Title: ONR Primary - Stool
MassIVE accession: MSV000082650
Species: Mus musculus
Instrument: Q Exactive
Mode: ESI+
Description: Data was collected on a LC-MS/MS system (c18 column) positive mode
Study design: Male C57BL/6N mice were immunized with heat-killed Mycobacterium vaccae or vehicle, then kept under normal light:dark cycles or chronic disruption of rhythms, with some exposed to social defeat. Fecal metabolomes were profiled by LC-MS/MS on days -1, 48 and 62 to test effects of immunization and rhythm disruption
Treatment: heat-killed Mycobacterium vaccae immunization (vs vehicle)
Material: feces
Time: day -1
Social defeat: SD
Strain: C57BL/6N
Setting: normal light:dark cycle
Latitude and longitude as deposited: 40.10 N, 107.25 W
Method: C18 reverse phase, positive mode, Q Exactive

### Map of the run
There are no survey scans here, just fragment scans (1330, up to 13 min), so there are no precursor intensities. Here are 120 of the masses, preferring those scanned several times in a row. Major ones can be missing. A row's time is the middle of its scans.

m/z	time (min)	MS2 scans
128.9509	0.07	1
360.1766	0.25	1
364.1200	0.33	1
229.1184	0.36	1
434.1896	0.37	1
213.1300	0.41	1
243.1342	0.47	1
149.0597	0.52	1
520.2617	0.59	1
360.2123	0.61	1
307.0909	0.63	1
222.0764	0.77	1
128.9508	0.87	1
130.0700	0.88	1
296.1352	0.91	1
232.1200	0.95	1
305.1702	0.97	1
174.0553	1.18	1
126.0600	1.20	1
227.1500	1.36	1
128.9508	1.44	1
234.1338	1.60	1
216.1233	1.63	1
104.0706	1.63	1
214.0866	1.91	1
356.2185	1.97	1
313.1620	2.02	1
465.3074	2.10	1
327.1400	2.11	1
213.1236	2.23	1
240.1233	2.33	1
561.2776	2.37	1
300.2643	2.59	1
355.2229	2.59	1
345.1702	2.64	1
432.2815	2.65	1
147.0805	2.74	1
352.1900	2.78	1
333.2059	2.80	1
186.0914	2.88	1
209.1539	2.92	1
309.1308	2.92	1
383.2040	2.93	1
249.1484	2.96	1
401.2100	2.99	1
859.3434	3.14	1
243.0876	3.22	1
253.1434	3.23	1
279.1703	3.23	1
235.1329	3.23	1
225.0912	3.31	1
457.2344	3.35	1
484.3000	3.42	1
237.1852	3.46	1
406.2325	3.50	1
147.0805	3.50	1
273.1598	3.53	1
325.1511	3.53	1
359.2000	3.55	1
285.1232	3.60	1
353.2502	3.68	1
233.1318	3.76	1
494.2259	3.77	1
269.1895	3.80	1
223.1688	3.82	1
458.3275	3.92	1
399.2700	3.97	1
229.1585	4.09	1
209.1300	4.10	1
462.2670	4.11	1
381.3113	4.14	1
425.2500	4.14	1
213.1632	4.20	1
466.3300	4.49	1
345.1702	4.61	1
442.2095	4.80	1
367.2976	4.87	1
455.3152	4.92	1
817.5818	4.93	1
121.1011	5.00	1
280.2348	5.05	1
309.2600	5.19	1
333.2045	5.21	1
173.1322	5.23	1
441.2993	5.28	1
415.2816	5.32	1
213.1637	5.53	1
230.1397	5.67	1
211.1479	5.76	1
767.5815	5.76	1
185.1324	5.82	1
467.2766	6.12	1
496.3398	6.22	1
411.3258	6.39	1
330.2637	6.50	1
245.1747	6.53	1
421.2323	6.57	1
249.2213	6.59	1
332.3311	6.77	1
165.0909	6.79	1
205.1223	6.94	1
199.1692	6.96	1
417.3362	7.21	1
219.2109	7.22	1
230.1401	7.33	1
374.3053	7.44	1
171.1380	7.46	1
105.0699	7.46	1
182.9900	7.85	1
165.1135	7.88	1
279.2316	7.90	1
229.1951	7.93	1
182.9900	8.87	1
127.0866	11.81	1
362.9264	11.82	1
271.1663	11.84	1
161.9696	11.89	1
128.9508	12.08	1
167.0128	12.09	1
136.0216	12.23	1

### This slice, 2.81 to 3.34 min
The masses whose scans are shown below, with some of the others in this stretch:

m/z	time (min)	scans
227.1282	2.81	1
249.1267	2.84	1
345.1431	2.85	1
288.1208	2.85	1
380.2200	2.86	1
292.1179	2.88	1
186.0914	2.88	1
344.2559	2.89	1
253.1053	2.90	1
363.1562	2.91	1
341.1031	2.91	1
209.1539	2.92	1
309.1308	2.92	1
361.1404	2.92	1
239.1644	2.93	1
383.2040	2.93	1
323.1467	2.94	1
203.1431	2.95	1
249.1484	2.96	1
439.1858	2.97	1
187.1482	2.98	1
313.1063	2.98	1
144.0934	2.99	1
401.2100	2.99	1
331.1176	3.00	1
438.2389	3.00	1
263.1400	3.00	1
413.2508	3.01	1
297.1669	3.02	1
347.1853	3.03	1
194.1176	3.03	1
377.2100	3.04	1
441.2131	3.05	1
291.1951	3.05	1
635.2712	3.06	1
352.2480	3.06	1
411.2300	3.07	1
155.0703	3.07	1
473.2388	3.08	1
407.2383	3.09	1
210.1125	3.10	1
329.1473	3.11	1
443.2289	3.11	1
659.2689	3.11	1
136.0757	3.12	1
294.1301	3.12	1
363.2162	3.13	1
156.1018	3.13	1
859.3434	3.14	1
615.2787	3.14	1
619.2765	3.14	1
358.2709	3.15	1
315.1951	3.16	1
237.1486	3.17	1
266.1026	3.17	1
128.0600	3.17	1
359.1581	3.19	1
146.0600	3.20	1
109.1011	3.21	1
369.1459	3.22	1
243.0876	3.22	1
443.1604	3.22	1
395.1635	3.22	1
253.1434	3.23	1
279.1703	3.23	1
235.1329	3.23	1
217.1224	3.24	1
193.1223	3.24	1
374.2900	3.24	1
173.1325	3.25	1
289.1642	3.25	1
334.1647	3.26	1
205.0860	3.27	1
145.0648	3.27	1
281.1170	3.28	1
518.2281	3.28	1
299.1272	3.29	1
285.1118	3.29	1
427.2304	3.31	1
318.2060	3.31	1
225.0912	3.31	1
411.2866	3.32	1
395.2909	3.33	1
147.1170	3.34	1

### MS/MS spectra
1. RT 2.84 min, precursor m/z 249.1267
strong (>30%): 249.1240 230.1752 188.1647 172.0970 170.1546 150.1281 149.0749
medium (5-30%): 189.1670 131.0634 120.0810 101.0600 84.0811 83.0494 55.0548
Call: Fragments with one fitting formula: 172.0970 C8H14NO3+, 170.1546 C10H20NO+, 101.0600 C5H9O2+, 84.0811 C5H10N+, 83.0494 C5H7O+, 55.0548 C4H7+.

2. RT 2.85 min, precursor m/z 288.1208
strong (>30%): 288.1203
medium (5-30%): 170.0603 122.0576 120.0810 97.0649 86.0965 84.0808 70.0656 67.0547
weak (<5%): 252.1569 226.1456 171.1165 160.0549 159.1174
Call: Ion formula C14H19NNaO4+; adduct and structure open. Another ion of the same compound would help confirm this.
Peak assignments:
288.1203 precursor
171.1165 C13H15+ (loss of CH4NNaO4)
170.0603 C11H8NO+
159.1174 C12H15+ (loss of C2H4NNaO4)
122.0576 C5H9NNaO+ (loss of C9H10O3)
120.0810 C8H10N+ (loss of C6H9NaO4)
97.0649 C6H9O+ (loss of C8H10NNaO3)
86.0965 C5H12N+
84.0808 C5H10N+
70.0656 C4H8N+
67.0547 C5H7+

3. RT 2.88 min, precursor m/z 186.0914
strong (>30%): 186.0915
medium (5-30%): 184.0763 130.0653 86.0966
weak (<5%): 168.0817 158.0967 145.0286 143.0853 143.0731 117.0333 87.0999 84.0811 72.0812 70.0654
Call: Formula only (level 4): ion C12H12NO+; adduct uncertain.
Peak assignments:
186.0915 precursor
168.0817 C12H10N+ (loss of H2O)
158.0967 C11H12N+ (loss of CO)
143.0853 C11H11+ (loss of HNCO)
143.0731 C10H9N+•
130.0653 C9H8N+ (loss of C3H4O)
117.0333 C8H5O+ (loss of C4H7N)
70.0654 C4H8N+ (loss of C8H4O)

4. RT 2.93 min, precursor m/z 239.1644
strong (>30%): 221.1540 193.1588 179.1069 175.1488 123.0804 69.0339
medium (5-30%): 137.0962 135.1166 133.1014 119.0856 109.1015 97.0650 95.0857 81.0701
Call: C14H23O3+; most likely C14H22O3 as [M+H]+. No structure assigned.
Peak assignments:
221.1540 C14H21O2+ (loss of H2O)
193.1588 C13H21O+ (loss of CH2O2)
179.1069 C11H15O2+ (loss of C3H8O)
175.1488 C13H19+ (loss of CH2O2 + H2O)
137.0962 C9H13O+ (loss of C5H10O2)
135.1166 C10H15+ (loss of C4H8O3)
133.1014 C10H13+ (loss of C4H10O3)
123.0804 C8H11O+ (loss of C6H12O2)
119.0856 C9H11+ (loss of C5H12O3)
109.1015 C8H13+ (loss of C6H10O3)
97.0650 C6H9O+ (loss of C8H14O2)
95.0857 C7H11+ (loss of C7H12O3)
81.0701 C6H9+ (loss of C8H14O3)
69.0339 C4H5O+ (loss of C10H18O2)

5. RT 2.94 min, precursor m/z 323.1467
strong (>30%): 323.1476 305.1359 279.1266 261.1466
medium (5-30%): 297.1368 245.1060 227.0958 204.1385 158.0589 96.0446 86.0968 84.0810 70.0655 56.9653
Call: Losses from the precursor: H2O to 305.1359. Fragments with one fitting formula: 96.0446 C5H6NO+, 86.0968 C5H12N+, 84.0810 C5H10N+, 70.0655 C4H8N+.

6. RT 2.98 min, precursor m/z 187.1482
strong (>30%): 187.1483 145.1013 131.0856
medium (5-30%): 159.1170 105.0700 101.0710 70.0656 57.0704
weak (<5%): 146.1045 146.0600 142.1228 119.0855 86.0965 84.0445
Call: Ion formula C14H19+; adduct and structure open.
Peak assignments:
187.1483 precursor
159.1170 C12H15+ (loss of C2H4)
145.1013 C11H13+ (loss of C3H6)
131.0856 C10H11+ (loss of C4H8)
119.0855 C9H11+ (loss of C5H8)
105.0700 C8H9+ (loss of C6H10)
57.0704 C4H9+ (loss of C10H10)

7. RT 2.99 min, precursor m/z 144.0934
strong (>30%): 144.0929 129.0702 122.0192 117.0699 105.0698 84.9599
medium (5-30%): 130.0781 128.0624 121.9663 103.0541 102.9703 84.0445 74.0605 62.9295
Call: Fragments with one fitting formula: 129.0702 C10H9+, 117.0699 C9H9+, 105.0698 C8H9+, 103.0541 C8H7+.

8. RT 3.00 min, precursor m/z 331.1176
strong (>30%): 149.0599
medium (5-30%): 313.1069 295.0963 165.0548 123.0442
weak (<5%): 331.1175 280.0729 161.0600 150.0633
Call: C18H19O6+; most likely C18H18O6 as [M+H]+. No structure assigned. Likely class: Furanoid lignans.
Chance of each structure for C18H18O6 [M+H]+:
3,4-bis[(3,4-dihydroxyphenyl)methyl]oxolan-2-one, O=C1OCC(Cc2ccc(O)c(O)c2)C1Cc1ccc(O)c(O)c1: 0.13
O=C1OCC(Cc2cc(O)cc(O)c2)C1Cc1cc(O)cc(O)c1 (in silico): 0.06
other: 0.81
Peak assignments:
331.1175 precursor
313.1069 C18H17O5+ (loss of H2O)
295.0963 C18H15O4+ (loss of 2 H2O)
165.0548 C9H9O3+ (loss of C9H10O3)
161.0600 C10H9O2+ (loss of C8H10O4)
149.0599 C9H9O2+ (loss of C9H10O4)
123.0442 C7H7O2+

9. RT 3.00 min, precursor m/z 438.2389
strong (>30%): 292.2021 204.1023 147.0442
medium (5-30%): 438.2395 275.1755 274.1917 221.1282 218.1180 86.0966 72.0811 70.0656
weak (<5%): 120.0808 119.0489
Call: [M+H]+ of C25H31N3O4. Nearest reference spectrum Dicoumaroyl Spermidine, C(=Cc1ccc(O)cc1)C(=O)NCCCNCCCCNC(=O)C=Cc1ccc(O)cc1; the fit is partial, so an isomer is as likely. Compound class: Benzenoids > Benzene and substituted derivatives.
Peak assignments:
438.2395 precursor
292.2021 C16H26N3O2+ (loss of C9H6O2)
275.1755 C16H23N2O2+ (loss of C9H9NO2)
274.1917 C16H24N3O+ (loss of C9H8O3)
221.1282 C12H17N2O2+
204.1023 C12H14NO2+
147.0442 C9H7O2+
119.0489 C8H7O+
72.0811 C4H10N+

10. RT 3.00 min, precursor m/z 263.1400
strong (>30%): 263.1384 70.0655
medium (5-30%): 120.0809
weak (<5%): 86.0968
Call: [M+H]+ of C14H18N2O3; probably Prolylyphenylalanine, O=C(O)C(Cc1ccccc1)NC(=O)C1CCCN1 or a near isomer. Likely class: Carboxylic acids and derivatives.
Peak assignments:
263.1384 precursor
120.0809 C8H10N+ (loss of C6H9NO3)
70.0655 C4H8N+ (loss of C10H11NO3)

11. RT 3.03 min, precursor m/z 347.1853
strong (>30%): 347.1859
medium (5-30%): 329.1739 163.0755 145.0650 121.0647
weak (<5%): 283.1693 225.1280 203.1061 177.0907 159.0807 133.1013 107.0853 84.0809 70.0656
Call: Formula only (level 4): ion C20H27O5+; adduct uncertain.
Peak assignments:
347.1859 precursor
329.1739 C20H25O4+ (loss of H2O)
283.1693 C19H23O2+ (loss of CH2O2 + H2O)
225.1280 C16H17O+ (loss of C4H10O4)
203.1061 C13H15O2+ (loss of C7H12O3)
177.0907 C11H13O2+ (loss of C9H14O3)
163.0755 C10H11O2+ (loss of C10H16O3)
159.0807 C11H11O+ (loss of C9H16O4)
145.0650 C10H9O+
133.1013 C10H13+
121.0647 C8H9O+
107.0853 C8H11+

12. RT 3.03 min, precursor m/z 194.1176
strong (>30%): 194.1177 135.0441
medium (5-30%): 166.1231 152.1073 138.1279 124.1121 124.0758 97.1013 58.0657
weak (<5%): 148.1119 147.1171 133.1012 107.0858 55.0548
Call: Ion formula probably C11H16NO2+.
Peak assignments:
194.1177 precursor
166.1231 C10H16NO+ (loss of CO)
152.1073 C9H14NO+ (loss of C2H2O)
138.1279 C9H16N+ (loss of C2O2)
135.0441 C8H7O2+ (loss of C3H9N)
133.1012 C10H13+ (loss of CH3NO2)
124.1121 C8H14N+ (loss of C3H2O2)
124.0758 C7H10NO+ (loss of C4H6O)
107.0858 C8H11+ (loss of C3H5NO2)
97.1013 C7H13+ (loss of C4H3NO2)
58.0657 C3H8N+ (loss of C8H8O2)
55.0548 C4H7+ (loss of C7H9NO2)

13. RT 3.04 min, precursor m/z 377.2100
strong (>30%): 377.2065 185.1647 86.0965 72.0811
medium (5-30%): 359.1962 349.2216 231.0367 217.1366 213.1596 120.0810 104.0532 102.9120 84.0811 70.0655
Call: Candidate ion formulas, none certain: C17H33N2O5S+ 0.74. The first would be C17H32N2O5S as [M+H]+. Assuming C17H33N2O5S+: fragments: 217.1366 C10H21N2OS+, 213.1596 C11H21N2O2+, 185.1647 C10H21N2O+, 120.0810 C8H10N+, 104.0532 C4H10NS+, 86.0965 C5H12N+, 84.0811 C5H10N+, 72.0811 C4H10N+, 70.0655 C4H8N+.

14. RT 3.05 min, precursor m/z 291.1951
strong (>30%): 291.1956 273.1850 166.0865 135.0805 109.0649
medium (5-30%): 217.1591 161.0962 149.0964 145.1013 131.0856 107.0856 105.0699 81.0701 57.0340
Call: Ion formula C18H27O3+; adduct and structure open.
Peak assignments:
291.1956 precursor
273.1850 C18H25O2+ (loss of H2O)
217.1591 C15H21O+ (loss of C3H6O2)
161.0962 C11H13O+ (loss of C7H14O2)
149.0964 C10H13O+ (loss of C8H14O2)
145.1013 C11H13+ (loss of C7H14O3)
135.0805 C9H11O+ (loss of C9H16O2)
131.0856 C10H11+ (loss of C8H16O3)
109.0649 C7H9O+ (loss of C11H18O2)
107.0856 C8H11+ (loss of C10H16O3)
105.0699 C8H9+ (loss of C10H18O3)
81.0701 C6H9+
57.0340 C3H5O+

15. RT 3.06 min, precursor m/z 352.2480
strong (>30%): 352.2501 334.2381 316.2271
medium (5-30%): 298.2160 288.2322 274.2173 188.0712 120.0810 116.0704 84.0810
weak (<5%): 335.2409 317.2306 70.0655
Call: C20H34NO4+; most likely C20H33NO4 as [M+H]+. No structure assigned.
Peak assignments:
352.2501 precursor
334.2381 C20H32NO3+ (loss of H2O)
316.2271 C20H30NO2+ (loss of 2 H2O)
298.2160 C20H28NO+ (loss of 3 H2O)
288.2322 C19H30NO+ (loss of CH2O2 + H2O)
274.2173 C18H28NO+ (loss of C2H6O3)
188.0712 C11H10NO2+
120.0810 C8H10N+
116.0704 C5H10NO2+
84.0810 C5H10N+

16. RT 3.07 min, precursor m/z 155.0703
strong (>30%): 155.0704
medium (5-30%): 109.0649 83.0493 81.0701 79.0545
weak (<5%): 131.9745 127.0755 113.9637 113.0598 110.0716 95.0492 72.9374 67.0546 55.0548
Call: Ion formula C8H11O3+; adduct and structure open.
Chance of each structure for C8H10O3 [M+H]+:
hexahydrophthalic anhydride, O=C1OC(=O)C2CCCCC12: 0.30
other: 0.70
Peak assignments:
155.0704 precursor
127.0755 C7H11O2+ (loss of CO)
113.0598 C6H9O2+ (loss of C2H2O)
109.0649 C7H9O+ (loss of CH2O2)
95.0492 C6H7O+ (loss of C2H4O2)
83.0493 C5H7O+ (loss of C3H4O2)
81.0701 C6H9+ (loss of C2H2O3)
79.0545 C6H7+ (loss of C2H4O3)
67.0546 C5H7+ (loss of C3H4O3)
55.0548 C4H7+ (loss of C4H4O3)

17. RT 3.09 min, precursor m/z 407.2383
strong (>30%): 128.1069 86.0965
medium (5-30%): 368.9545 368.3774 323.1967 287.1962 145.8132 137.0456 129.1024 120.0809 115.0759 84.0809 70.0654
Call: Candidate ion formulas, none certain: C18H35N2O8+ 0.71. Assuming C18H35N2O8+: assigned ions: 323.1967 C17H27N2O4+, 287.1962 C14H27N2O4+, 137.0456 C4H9O5+, 129.1024 C6H13N2O+, 128.1069 C7H14NO+, 120.0809 C8H10N+, 115.0759 C6H11O2+, 86.0965 C5H12N+, 84.0809 C5H10N+, 70.0654 C4H8N+.

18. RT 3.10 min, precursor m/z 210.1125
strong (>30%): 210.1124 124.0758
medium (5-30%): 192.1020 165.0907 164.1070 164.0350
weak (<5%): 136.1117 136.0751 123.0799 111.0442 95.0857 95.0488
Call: C11H16NO3+; most likely C11H15NO3 as [M+H]+. No structure assigned.
Peak assignments:
210.1124 precursor
192.1020 C11H14NO2+ (loss of H2O)
165.0907 C10H13O2+ (loss of CH3NO)
164.1070 C10H14NO+ (loss of CH2O2)
136.0751 C8H10NO+ (loss of C3H6O2)
124.0758 C7H10NO+ (loss of C4H6O2)
123.0799 C8H11O+ (loss of C3H5NO2)
95.0488 C6H7O+ (loss of C5H9NO2)

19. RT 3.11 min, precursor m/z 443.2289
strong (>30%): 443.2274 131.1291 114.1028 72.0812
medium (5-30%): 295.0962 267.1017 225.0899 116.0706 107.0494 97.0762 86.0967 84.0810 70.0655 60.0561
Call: C23H31N4O5+; most likely C23H30N4O5 as [M+H]+. No structure assigned.
Peak assignments:
443.2274 precursor
295.0962 C18H15O4+ (loss of C5H16N4O)
267.1017 C17H15O3+ (loss of C6H16N4O2)
131.1291 C5H15N4+
116.0706 C5H10NO2+
114.1028 C5H12N3+
107.0494 C7H7O+
97.0762 C5H9N2+
86.0967 C5H12N+
84.0810 C5H10N+
72.0812 C4H10N+
70.0655 C4H8N+

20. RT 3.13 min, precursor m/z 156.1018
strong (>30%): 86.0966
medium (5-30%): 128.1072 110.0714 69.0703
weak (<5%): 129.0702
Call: Ion formula C8H14NO2+; adduct and structure open.
Chance of each structure for C8H13NO2 [M+H]+:
4-butyl-2-methyl-4H-1,3-oxazol-5-one, CCCCC1N=C(C)OC1=O: 0.06
2-methyl-4-(2-methylpropyl)-4H-1,3-oxazol-5-one, CC1=NC(CC(C)C)C(=O)O1: 0.04
other: 0.90
Peak assignments:
128.1072 C7H14NO+ (loss of CO)
86.0966 C5H12N+ (loss of C3H2O2)
69.0703 C5H9+ (loss of C3H5NO2)

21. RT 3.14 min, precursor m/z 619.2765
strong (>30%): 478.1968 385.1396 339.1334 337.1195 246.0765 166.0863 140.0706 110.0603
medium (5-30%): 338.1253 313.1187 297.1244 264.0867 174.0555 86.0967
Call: C33H39N4O8+; most likely C33H38N4O8 as [M+H]+. No structure assigned.
Peak assignments:
478.1968 C26H28N3O6+ (loss of C7H11NO2)
385.1396 C20H21N2O6+
339.1334 C19H19N2O4+
338.1253 C19H18N2O4+•
337.1195 C19H17N2O4+
313.1187 C17H17N2O4+
297.1244 C17H17N2O3+
264.0867 C13H14NO5+
246.0765 C13H12NO4+
174.0555 C10H8NO2+
166.0863 C9H12NO2+
140.0706 C7H10NO2+
110.0603 C6H8NO+
86.0967 C5H12N+

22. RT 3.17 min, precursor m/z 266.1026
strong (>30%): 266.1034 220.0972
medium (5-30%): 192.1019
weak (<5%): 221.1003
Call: Ion formula probably C13H16NO5+.
Peak assignments:
266.1034 precursor
220.0972 C12H14NO3+ (loss of CH2O2)
192.1019 C11H14NO2+ (loss of C2H2O3)

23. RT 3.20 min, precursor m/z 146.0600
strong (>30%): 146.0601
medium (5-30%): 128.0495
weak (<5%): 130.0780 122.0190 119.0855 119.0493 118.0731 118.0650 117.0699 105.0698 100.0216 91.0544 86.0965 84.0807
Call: Ion formula C9H8NO+; adduct and structure open.
Peak assignments:
146.0601 precursor
128.0495 C9H6N+ (loss of H2O)
119.0493 C8H7O+ (loss of HCN)
118.0650 C8H8N+ (loss of CO)
91.0544 C7H7+ (loss of C2HNO)

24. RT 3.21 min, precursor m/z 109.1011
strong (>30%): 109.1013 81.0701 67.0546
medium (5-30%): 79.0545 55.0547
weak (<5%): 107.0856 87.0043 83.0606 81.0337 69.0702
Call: Ion formula C8H13+; adduct and structure open. Possibly formed in the source.
Peak assignments:
109.1013 precursor
81.0701 C6H9+ (loss of C2H4)
79.0545 C6H7+ (loss of C2H6)
67.0546 C5H7+ (loss of C3H6)
55.0547 C4H7+ (loss of C4H6)

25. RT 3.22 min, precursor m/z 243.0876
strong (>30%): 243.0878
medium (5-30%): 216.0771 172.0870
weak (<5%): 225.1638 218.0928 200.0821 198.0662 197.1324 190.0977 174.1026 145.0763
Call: C12H10N4O2, seen as [M+H]+. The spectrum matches lumichrome, c12nc3cc(C)c(C)cc3nc1nc(O)nc2O (MSI level 2).
Peak assignments:
243.0878 precursor
216.0771 C11H10N3O2+ (loss of HCN)
200.0821 C11H10N3O+ (loss of HNCO)
198.0662 C11H8N3O+ (loss of CH3NO)
172.0870 C10H10N3+ (loss of C2HNO2)

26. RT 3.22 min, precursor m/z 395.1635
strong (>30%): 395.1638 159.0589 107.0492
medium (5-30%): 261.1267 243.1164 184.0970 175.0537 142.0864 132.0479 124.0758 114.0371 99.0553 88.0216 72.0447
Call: Ion formula C19H27N2O5S+; adduct and structure open.
Peak assignments:
395.1638 precursor
261.1267 C11H21N2O3S+ (loss of C8H6O2)
243.1164 C11H19N2O2S+ (loss of C8H8O3)
184.0970 C9H14NO3+
159.0589 C6H11N2OS+
142.0864 C7H12NO2+
132.0479 C5H10NOS+
124.0758 C7H10NO+
114.0371 C5H8NS+
107.0492 C7H7O+
99.0553 C4H7N2O+
88.0216 C3H6NS+
72.0447 C3H6NO+

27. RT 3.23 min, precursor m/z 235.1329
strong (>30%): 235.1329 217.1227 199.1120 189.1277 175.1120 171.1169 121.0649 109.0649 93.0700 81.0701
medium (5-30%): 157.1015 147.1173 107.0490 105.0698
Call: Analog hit: Rupestonic acid | C=C(C(=O)O)C1CCC(C)C2CC(=O)C(C)=C2C1 | [M+H]+ | delta -14.0157 | -CH2. 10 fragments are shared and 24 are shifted. So [M+H]+ of C14H18O3. Reads as one CH2 fewer (demethylated form or lower homolog). The scaffold is a hypothesis.
Peak assignments:
235.1329 precursor
217.1227 C14H17O2+ (loss of H2O)
199.1120 C14H15O+ (loss of 2 H2O)
189.1277 C13H17O+ (loss of CH2O2)
175.1120 C12H15O+ (loss of C2H4O2)
171.1169 C13H15+ (loss of CH2O2 + H2O)
157.1015 C12H13+ (loss of C2H6O3)
147.1173 C11H15+ (loss of C3H4O3)
121.0649 C8H9O+ (loss of C6H10O2)
109.0649 C7H9O+ (loss of C7H10O2)
107.0490 C7H7O+ (loss of C7H12O2)
105.0698 C8H9+ (loss of C6H10O3)
93.0700 C7H9+ (loss of C7H10O3)
81.0701 C6H9+ (loss of C8H10O3)

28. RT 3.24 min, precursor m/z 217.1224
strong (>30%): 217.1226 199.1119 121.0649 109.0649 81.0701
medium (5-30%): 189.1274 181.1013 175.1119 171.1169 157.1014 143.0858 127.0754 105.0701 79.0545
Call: Appears at about the same time as scan 27, and together they fit one molecule, C14H18O3, as [M+H]+ there and [M+H-H2O]+ here. That would make the ion C14H17O2+.
Peak assignments:
217.1226 precursor
199.1119 C14H15O+ (loss of H2O)
189.1274 C13H17O+ (loss of CO)
181.1013 C14H13+ (loss of 2 H2O)
175.1119 C12H15O+ (loss of C2H2O)
171.1169 C13H15+ (loss of CH2O2)
157.1014 C12H13+ (loss of C2H4O2)
143.0858 C11H11+ (loss of C3H6O2)
127.0754 C7H11O2+ (loss of C7H6)
121.0649 C8H9O+ (loss of C6H8O)
109.0649 C7H9O+ (loss of C7H8O)
105.0701 C8H9+ (loss of C6H8O2)
81.0701 C6H9+ (loss of C8H8O2)
79.0545 C6H7+ (loss of C8H10O2)

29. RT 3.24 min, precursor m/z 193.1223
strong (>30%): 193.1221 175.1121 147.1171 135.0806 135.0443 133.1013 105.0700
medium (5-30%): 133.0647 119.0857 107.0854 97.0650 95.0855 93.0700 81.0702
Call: Ion formula C12H17O2+; adduct and structure open.
Peak assignments:
193.1221 precursor
175.1121 C12H15O+ (loss of H2O)
147.1171 C11H15+ (loss of CH2O2)
135.0806 C9H11O+ (loss of C3H6O)
135.0443 C8H7O2+ (loss of C4H10)
133.1013 C10H13+ (loss of C2H4O2)
133.0647 C9H9O+ (loss of C3H8O)
119.0857 C9H11+ (loss of C3H6O2)
107.0854 C8H11+ (loss of C4H6O2)
105.0700 C8H9+ (loss of C4H8O2)
97.0650 C6H9O+ (loss of C6H8O)
95.0855 C7H11+ (loss of C5H6O2)
93.0700 C7H9+ (loss of C5H8O2)
81.0702 C6H9+ (loss of C6H8O2)

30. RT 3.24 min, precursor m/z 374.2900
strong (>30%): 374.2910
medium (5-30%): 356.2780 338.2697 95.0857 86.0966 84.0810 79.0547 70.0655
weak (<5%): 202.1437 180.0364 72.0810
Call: C20H40NO5+; most likely C20H39NO5 as [M+H]+. No structure assigned.
Chance of each structure for C20H39NO5 [M+H]+:
CC1CC(C)C(=O)OCC(C)(O)C(O)C(C)N(C)CC(C)CC(C)(O)C1: 0.26
CCC1OC(=O)C(C)CCCC(O)CC(C)CN(C)C(C)C(O)C1(C)O: 0.14
CC1CN(C)C(C)C(O)C(C)(O)C(C)OC(=O)C(C)CCCC(C)(O)C1: 0.09
CCC1OC(=O)C(C)CC(C)CC(C)(O)CCCN(C)C(C)C(O)C1O: 0.07
other: 0.44
Peak assignments:
374.2910 precursor
338.2697 C20H36NO3+ (loss of 2 H2O)
202.1437 C10H20NO3+ (loss of C10H20O2)
95.0857 C7H11+
86.0966 C5H12N+
84.0810 C5H10N+
79.0547 C6H7+
72.0810 C4H10N+
70.0655 C4H8N+

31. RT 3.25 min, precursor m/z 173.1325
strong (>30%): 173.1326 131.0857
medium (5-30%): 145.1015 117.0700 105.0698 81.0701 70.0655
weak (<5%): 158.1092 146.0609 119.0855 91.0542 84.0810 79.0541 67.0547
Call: Losses from the precursor: C2H4 to 145.1015, C3H6 to 131.0857, C4H8 to 117.0700, C5H8 to 105.0698. Fragments with one fitting formula: 145.1015 C11H13+, 131.0857 C10H11+, 119.0855 C9H11+, 117.0700 C9H9+, 105.0698 C8H9+, 91.0542 C7H7+, 81.0701 C6H9+.

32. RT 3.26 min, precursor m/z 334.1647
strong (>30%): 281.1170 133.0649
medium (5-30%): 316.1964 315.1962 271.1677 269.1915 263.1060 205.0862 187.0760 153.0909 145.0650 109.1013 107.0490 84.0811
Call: C18H24NO5+; most likely C18H20O5 as [M+NH4]+. No structure assigned.
Peak assignments:
281.1170 C18H17O3+ (loss of 2 H2O + NH3)
263.1060 C18H15O2+
205.0862 C12H13O3+ (loss of C6H11NO2)
187.0760 C12H11O2+ (loss of C6H13NO3)
153.0909 C9H13O2+ (loss of C9H11NO3)
145.0650 C10H9O+ (loss of C8H15NO4)
133.0649 C9H9O+
109.1013 C8H13+
107.0490 C7H7O+

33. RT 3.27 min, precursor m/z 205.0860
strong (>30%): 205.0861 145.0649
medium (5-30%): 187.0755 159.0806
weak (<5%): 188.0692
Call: Ion formula C12H13O3+; adduct and structure open.
Peak assignments:
205.0861 precursor
187.0755 C12H11O2+ (loss of H2O)
159.0806 C11H11O+ (loss of CH2O2)
145.0649 C10H9O+ (loss of C2H4O2)

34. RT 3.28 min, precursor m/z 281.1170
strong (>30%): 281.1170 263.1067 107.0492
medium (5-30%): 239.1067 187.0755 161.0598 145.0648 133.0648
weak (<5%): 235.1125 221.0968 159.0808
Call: Appears at about the same time as scan 32, and together they fit one molecule, C18H20O5, as [M+NH4]+ there and [M+H-2H2O]+ here. That would make the ion C18H17O3+.
Peak assignments:
281.1170 precursor
263.1067 C18H15O2+ (loss of H2O)
239.1067 C16H15O2+ (loss of C2H2O)
235.1125 C17H15O+ (loss of CH2O2)
187.0755 C12H11O2+ (loss of C6H6O)
161.0598 C10H9O2+ (loss of C8H8O)
159.0808 C11H11O+ (loss of C7H6O2)
145.0648 C10H9O+ (loss of C8H8O2)
133.0648 C9H9O+ (loss of C9H8O2)
107.0492 C7H7O+ (loss of C11H10O2)

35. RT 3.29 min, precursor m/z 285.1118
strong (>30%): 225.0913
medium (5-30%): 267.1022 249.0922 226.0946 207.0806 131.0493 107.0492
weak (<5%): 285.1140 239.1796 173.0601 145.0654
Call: Ion formula C17H17O4+; adduct and structure open.
Peak assignments:
285.1140 precursor
267.1022 C17H15O3+ (loss of H2O)
249.0922 C17H13O2+ (loss of 2 H2O)
225.0913 C15H13O2+ (loss of C2H4O2)
207.0806 C15H11O+ (loss of C2H6O3)
173.0601 C11H9O2+ (loss of C6H8O2)
131.0493 C9H7O+ (loss of C8H10O3)
107.0492 C7H7O+ (loss of C10H10O3)

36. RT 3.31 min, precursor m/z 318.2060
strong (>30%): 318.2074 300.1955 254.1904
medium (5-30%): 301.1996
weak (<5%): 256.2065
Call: Ion formula C19H28NO3+; adduct and structure open.
Peak assignments:
318.2074 precursor
300.1955 C19H26NO2+ (loss of H2O)
254.1904 C18H24N+ (loss of CH2O2 + H2O)

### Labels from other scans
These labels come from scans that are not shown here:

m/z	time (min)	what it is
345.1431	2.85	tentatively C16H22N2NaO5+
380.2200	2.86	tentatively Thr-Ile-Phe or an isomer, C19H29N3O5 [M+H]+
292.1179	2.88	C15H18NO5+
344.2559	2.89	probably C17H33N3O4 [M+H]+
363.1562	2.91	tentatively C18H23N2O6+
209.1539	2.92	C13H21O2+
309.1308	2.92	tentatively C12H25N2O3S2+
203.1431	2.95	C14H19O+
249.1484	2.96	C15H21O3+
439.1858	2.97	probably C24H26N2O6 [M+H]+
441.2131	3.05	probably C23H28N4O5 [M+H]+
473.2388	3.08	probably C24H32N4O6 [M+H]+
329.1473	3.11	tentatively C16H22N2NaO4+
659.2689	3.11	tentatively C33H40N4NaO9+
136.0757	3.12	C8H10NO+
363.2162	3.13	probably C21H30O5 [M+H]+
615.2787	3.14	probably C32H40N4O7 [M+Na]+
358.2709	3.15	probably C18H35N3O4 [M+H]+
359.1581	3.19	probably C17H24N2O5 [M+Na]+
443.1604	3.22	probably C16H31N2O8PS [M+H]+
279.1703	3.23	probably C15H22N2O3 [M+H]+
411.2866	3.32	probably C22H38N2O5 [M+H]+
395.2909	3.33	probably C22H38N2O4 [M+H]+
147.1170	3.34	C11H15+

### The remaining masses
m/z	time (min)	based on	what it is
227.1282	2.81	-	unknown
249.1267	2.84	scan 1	unknown
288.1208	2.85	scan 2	probably C14H19NNaO4+
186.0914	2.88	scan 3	C12H12NO+
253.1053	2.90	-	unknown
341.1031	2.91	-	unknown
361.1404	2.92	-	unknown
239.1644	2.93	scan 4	probably C14H22O3 [M+H]+
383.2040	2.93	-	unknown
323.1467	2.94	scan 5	unknown
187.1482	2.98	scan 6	C14H19+
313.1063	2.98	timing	probably [M+H-H2O]+ of the molecule that gives 331.1176 (C18H18O6)
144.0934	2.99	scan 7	unknown
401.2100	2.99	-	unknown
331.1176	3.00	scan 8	probably C18H18O6 [M+H]+
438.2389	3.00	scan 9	tentatively Dicoumaroyl Spermidine or an isomer, C25H31N3O4 [M+H]+
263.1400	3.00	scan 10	likely Prolylyphenylalanine or an isomer, C14H18N2O3 [M+H]+
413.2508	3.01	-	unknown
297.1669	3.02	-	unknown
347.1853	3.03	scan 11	C20H27O5+
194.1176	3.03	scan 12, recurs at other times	tentatively C11H16NO2+ (perhaps background, or a peak's tail)
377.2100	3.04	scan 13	unknown
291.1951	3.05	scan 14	C18H27O3+
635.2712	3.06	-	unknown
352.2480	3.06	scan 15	probably C20H33NO4 [M+H]+
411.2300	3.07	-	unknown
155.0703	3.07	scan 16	C8H11O3+
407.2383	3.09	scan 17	unknown
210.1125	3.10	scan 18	probably C11H15NO3 [M+H]+
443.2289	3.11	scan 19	probably C23H30N4O5 [M+H]+
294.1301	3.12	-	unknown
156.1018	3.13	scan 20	C8H14NO2+
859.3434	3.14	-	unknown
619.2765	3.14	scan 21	probably C33H38N4O8 [M+H]+
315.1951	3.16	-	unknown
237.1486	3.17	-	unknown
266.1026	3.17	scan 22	tentatively C13H16NO5+
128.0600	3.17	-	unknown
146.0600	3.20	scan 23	C9H8NO+
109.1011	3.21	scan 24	C8H13+
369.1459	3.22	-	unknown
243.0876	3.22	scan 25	putatively lumichrome, C12H10N4O2 [M+H]+
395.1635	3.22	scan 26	C19H27N2O5S+
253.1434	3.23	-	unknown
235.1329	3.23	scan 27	probably C14H18O3 [M+H]+
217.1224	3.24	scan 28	C14H17O2+
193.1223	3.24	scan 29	C12H17O2+
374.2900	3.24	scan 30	probably C20H39NO5 [M+H]+
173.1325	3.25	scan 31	unknown
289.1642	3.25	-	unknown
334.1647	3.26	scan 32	probably C18H20O5 [M+NH4]+
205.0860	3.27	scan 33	C12H13O3+
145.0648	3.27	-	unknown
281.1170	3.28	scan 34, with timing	probably [M+H-2H2O]+ of the molecule that gives 334.1647 (C18H20O5)
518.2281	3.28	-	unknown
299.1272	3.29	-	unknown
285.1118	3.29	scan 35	C17H17O4+
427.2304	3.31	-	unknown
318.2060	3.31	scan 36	C19H28NO3+
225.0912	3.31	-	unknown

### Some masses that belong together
- At 3.00 min, 2 masses probably come from one molecule, C18H18O6: 331.1176 [M+H]+ and 313.1063 [M+H-H2O]+.
- At 3.26 min, 2 masses probably come from one molecule, C18H20O5: 334.1647 [M+NH4]+ and 281.1170 [M+H-2H2O]+.